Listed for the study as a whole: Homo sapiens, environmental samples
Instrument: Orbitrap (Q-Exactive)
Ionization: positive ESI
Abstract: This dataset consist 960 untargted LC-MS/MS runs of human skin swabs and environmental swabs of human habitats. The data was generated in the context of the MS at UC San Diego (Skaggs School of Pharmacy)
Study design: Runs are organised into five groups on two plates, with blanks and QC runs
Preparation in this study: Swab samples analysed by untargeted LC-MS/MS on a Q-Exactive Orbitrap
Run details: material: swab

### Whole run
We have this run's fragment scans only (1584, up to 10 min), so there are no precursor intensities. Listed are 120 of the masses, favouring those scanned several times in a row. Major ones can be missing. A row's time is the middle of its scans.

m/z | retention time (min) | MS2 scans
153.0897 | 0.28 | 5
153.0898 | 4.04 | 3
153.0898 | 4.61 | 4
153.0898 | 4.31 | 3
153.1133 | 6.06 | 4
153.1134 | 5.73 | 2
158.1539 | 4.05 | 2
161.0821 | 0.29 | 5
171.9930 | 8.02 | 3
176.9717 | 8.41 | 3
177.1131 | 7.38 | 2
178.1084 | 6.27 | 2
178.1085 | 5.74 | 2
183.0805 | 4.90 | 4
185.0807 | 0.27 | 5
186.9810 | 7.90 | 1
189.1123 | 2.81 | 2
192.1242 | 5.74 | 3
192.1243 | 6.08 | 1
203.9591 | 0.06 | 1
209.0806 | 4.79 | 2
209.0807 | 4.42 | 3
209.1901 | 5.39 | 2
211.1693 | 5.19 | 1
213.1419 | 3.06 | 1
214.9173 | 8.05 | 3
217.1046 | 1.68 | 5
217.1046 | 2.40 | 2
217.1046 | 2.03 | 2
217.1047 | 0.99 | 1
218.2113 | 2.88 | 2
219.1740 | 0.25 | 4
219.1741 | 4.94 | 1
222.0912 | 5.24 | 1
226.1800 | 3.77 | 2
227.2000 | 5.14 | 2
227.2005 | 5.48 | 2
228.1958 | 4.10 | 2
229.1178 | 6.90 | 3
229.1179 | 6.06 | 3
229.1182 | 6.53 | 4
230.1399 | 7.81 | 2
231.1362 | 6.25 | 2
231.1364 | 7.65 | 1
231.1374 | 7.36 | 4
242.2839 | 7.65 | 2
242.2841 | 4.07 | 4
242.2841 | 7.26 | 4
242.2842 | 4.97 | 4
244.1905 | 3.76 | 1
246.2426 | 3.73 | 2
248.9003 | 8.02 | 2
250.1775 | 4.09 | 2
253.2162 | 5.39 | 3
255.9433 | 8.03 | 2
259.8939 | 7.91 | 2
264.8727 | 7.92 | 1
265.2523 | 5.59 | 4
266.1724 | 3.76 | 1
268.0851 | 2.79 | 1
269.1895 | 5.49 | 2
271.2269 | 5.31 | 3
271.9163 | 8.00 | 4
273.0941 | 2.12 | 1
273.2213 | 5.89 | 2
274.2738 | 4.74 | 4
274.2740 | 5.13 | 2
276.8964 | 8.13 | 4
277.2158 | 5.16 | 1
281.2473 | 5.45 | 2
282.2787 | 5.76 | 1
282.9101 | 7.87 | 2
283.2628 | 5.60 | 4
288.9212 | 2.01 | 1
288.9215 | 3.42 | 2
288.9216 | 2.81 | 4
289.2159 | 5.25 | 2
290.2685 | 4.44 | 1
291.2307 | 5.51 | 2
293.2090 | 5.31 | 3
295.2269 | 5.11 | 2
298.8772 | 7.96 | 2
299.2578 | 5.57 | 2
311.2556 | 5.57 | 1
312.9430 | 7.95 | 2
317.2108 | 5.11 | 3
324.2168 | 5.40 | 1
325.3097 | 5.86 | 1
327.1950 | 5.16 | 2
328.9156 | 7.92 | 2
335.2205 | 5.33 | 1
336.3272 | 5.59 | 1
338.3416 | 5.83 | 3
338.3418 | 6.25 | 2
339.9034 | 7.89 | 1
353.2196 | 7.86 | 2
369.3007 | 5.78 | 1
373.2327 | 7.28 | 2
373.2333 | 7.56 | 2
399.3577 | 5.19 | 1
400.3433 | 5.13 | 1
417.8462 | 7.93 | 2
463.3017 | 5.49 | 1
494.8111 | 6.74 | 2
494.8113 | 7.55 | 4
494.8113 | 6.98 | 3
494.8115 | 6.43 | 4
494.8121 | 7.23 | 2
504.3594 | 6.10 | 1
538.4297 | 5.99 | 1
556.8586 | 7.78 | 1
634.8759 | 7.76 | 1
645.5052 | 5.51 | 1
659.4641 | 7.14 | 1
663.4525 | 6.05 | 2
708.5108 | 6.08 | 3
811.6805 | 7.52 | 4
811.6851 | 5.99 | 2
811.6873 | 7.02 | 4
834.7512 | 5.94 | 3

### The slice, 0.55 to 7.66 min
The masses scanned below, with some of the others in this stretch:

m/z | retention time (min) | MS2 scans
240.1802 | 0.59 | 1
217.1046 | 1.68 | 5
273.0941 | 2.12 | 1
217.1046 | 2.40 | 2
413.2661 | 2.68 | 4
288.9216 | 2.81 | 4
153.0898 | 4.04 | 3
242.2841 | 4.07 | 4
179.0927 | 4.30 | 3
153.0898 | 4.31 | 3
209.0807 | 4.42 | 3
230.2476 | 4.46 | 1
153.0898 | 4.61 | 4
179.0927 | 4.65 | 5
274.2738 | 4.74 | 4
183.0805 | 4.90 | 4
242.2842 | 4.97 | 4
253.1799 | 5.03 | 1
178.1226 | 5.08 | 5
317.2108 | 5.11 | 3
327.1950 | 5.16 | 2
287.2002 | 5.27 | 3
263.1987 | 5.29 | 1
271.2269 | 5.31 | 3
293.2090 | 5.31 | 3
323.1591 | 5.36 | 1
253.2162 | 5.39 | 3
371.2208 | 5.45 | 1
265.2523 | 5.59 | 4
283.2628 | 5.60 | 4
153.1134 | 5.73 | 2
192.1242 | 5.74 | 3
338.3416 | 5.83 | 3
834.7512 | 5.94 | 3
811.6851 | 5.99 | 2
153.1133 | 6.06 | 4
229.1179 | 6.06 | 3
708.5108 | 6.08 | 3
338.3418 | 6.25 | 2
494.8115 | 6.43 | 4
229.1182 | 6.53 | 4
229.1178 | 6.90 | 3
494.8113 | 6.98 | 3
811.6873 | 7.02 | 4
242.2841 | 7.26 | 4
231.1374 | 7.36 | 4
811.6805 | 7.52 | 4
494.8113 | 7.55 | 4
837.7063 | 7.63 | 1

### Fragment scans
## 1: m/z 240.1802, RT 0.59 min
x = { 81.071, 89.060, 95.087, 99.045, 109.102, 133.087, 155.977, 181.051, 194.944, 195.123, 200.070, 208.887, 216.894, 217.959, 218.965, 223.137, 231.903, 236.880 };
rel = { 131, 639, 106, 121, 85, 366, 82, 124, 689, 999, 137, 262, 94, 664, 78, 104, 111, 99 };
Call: [M+NH4]+ of C10H22O5; a weak lead is 3,6,9,12-Tetraoxatetradecan-1-ol, CCOCCOCCOCCOCCO or something close to it. Much of the strong signal is not assigned to this ion.

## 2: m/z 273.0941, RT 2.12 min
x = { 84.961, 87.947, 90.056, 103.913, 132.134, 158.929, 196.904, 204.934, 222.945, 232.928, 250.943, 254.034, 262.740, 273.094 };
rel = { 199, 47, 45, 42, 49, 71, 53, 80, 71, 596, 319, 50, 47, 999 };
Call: Likely inorganic or metal-containing ion.

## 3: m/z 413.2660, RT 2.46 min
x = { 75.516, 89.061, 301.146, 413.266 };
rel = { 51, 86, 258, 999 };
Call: Ion formula C24H38NaO4+; adduct and structure open. A better scan would help confirm this.

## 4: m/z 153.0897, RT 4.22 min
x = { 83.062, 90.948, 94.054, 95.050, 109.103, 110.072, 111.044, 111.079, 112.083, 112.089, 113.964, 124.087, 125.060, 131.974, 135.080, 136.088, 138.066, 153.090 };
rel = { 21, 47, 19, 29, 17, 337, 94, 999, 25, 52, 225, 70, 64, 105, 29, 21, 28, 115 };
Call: Losses from the precursor: C2H2O to 111.079. Low-mass fragments fit 124.087 C6H10N3+, 111.044 C6H7O2+, 110.072 C5H8N3+. Often a marker: 110.072 (histidine immonium); isomers are possible.

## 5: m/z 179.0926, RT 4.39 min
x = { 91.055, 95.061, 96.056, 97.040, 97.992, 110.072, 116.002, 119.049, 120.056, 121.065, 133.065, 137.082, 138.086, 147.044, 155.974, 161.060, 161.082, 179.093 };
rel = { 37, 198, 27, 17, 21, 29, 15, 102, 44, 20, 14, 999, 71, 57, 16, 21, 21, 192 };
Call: Tentative composition C8H11N4O+.
Fragment ions:
95.061: C5H7N2+ (loss of C3H4N2O)
120.056: C6H6N3+ (loss of C2H5NO)
137.082: C6H9N4+ (loss of C2H2O)
179.093: C8H11N4O+ precursor

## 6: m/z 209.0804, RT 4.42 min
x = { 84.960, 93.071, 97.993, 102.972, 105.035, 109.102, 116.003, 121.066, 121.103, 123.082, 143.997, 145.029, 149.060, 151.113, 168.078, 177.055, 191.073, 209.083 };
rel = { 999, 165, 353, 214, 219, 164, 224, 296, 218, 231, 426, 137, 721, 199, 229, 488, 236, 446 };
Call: Ion C11H13O4+, likely [M+H]+ of C11H12O4; structure open. A better scan would help confirm this.
Fragment ions:
93.071: C7H9+
105.035: C7H5O+
109.102: C8H13+ (loss of C3O4)
121.103: C9H13+ (loss of C2O4)
123.082: C8H11O+ (loss of C3H2O3)
145.029: C9H5O2+
149.060: C9H9O2+ (loss of C2H4O2)
168.078: C9H12O3+•
177.055: C10H9O3+ (loss of CH4O)
209.083: C11H13O4+ precursor

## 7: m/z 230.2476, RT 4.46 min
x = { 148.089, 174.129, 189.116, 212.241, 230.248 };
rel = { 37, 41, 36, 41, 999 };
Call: Tentative composition C14H32NO+.

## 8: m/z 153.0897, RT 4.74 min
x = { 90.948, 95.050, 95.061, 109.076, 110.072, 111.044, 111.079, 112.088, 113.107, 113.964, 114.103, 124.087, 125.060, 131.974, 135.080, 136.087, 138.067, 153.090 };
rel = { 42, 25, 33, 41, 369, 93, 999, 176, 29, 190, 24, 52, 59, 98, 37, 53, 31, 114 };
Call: Losses from the precursor: C2H2O to 111.079. Low-mass fragments fit 136.087 C7H10N3+, 124.087 C6H10N3+, 111.044 C6H7O2+, 110.072 C5H8N3+. Often a marker: 110.072 (histidine immonium); isomers are possible.

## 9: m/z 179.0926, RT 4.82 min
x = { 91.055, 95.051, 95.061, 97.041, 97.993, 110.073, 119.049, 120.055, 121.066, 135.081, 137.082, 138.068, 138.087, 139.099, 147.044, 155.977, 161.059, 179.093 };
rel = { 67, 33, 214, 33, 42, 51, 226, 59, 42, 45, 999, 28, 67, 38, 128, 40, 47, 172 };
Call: Tentative composition C8H11N4O+.
Fragment ions:
95.061: C5H7N2+ (loss of C3H4N2O)
137.082: C6H9N4+ (loss of C2H2O)
147.044: C7H5N3O+•
179.093: C8H11N4O+ precursor

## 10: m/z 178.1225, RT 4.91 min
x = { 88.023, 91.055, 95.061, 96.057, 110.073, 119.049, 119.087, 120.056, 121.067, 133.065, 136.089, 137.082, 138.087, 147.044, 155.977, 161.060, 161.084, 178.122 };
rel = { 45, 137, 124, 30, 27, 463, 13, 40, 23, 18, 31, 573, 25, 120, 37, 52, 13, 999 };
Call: Ion formula C11H16NO+; adduct and structure open. A better scan would help confirm this.

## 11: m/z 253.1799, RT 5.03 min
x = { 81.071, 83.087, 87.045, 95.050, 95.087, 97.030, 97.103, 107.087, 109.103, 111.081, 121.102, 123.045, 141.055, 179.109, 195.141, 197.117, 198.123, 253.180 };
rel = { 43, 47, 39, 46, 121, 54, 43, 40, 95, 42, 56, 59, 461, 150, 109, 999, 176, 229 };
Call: Ion C15H25O3+, likely [M+H]+ of C15H24O3; structure open.

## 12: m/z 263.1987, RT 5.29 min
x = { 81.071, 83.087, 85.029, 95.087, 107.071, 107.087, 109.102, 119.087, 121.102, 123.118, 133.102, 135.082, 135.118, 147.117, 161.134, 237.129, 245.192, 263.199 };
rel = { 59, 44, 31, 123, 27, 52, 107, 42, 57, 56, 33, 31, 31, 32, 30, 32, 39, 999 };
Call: Low-mass fragments fit 123.118 C9H15+, 109.102 C8H13+, 107.071 C4H11O3+, 85.029 C4H5O2+, 81.071 C6H9+.

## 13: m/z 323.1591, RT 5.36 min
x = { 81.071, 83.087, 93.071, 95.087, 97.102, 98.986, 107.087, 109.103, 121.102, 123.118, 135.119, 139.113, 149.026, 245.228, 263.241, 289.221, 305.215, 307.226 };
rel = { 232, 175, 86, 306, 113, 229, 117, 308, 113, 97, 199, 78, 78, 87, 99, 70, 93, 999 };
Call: Low-mass fragments fit 123.118 C9H15+, 121.102 C9H13+, 107.087 C8H11+, 83.087 C6H11+.

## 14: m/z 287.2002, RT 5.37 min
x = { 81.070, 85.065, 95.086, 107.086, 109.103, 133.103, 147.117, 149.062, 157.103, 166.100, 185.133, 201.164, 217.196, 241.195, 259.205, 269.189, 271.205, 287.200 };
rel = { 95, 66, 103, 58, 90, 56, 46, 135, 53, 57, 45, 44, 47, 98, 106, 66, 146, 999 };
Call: Ion formula C19H27O2+; adduct and structure open. This ion alone may not settle the call.

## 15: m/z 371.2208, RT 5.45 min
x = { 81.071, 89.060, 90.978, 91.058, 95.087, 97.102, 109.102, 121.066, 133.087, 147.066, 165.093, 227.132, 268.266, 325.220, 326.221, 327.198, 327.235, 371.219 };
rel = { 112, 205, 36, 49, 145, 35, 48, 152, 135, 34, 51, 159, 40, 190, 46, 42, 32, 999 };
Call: Tentative composition C21H32NaO4+. A better scan would help confirm this.

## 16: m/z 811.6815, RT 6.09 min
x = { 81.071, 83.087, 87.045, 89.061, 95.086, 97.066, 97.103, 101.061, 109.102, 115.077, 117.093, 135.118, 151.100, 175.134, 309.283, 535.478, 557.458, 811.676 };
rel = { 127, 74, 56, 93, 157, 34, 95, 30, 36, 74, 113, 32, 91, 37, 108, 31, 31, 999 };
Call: Low-mass fragments fit 135.118 C10H15+, 109.102 C8H13+, 101.061 C5H9O2+, 97.066 C6H9O+, 95.086 C7H11+, 87.045 C4H7O2+, 81.071 C6H9+.

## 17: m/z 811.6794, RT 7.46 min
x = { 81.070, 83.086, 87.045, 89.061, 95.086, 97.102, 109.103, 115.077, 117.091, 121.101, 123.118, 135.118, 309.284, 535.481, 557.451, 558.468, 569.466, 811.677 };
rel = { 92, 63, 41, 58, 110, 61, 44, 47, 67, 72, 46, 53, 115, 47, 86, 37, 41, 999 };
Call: Ion formula C50H92NaO6+; adduct and structure open. This ion alone may not settle the call.
Fragment ions:
81.070: C6H9+
83.086: C6H11+
87.045: C4H7O2+
95.086: C7H11+
97.102: C7H13+
109.103: C8H13+
115.077: C6H11O2+
117.091: C6H13O2+
121.101: C9H13+
135.118: C10H15+
558.468: C36H62O4+•
811.677: C50H92NaO6+ precursor

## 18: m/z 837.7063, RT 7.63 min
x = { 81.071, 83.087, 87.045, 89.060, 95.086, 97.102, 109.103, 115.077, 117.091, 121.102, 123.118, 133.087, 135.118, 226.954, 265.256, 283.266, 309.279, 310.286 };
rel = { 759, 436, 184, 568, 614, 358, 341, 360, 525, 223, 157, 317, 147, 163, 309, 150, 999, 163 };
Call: Low-mass fragments fit 135.118 C10H15+, 121.102 C9H13+, 95.086 C7H11+, 89.060 C4H9O2+, 87.045 C4H7O2+, 81.071 C6H9+. Often a marker: 89.060 (polyethylene glycol unit); isomers are possible.

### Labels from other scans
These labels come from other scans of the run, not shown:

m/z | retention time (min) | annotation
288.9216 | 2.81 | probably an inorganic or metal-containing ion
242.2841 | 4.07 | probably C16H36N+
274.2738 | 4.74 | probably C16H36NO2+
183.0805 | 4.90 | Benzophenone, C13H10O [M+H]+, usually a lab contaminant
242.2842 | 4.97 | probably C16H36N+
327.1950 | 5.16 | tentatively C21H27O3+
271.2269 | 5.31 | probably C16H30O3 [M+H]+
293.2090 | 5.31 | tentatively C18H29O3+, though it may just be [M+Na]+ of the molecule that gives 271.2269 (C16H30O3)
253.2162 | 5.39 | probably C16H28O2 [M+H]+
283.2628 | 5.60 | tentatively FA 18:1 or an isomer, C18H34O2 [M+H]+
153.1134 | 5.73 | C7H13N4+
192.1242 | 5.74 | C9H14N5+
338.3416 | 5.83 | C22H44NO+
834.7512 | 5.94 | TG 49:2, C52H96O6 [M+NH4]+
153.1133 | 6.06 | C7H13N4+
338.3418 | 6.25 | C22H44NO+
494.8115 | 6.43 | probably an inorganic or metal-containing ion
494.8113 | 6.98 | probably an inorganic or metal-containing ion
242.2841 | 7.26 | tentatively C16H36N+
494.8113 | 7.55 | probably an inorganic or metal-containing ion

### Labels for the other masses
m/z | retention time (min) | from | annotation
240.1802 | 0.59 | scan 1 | tentatively 3,6,9,12-Tetraoxatetradecan-1-ol or an isomer, C10H22O5 [M+NH4]+ (the spectrum may be mixed), usually a lab contaminant
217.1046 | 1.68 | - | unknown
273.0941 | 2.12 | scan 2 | probably an inorganic or metal-containing ion
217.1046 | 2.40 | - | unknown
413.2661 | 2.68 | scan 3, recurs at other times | probably C24H38NaO4+ (perhaps background, or a peak's tail)
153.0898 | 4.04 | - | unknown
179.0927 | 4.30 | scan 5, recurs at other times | tentatively C8H11N4O+ (perhaps background, or a peak's tail)
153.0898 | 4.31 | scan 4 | unknown
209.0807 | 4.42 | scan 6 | probably C11H12O4 [M+H]+
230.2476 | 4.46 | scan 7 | tentatively C14H32NO+
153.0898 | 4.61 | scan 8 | unknown
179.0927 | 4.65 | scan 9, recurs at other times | tentatively C8H11N4O+ (perhaps background, or a peak's tail)
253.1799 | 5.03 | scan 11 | probably C15H24O3 [M+H]+
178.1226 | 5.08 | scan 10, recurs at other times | probably C11H16NO+ (perhaps background, or a peak's tail)
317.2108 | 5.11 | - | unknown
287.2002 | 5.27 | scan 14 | probably C19H27O2+
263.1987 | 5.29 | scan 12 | unknown
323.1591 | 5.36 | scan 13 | unknown
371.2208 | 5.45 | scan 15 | tentatively C21H32NaO4+
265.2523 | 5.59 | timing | probably [M+H-H2O]+ of the molecule that gives 283.2628 (tentatively FA 18:1 or an isomer)
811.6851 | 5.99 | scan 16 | unknown
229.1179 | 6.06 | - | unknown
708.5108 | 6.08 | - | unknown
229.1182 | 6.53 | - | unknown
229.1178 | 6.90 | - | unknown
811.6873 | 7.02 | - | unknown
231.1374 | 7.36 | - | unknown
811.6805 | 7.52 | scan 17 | probably C50H92NaO6+
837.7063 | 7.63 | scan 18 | unknown

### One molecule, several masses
- At 5.60 min, 2 masses probably come from one molecule, tentatively FA 18:1 or an isomer (C18H34O2): 283.2628 [M+H]+ and 265.2523 [M+H-H2O]+.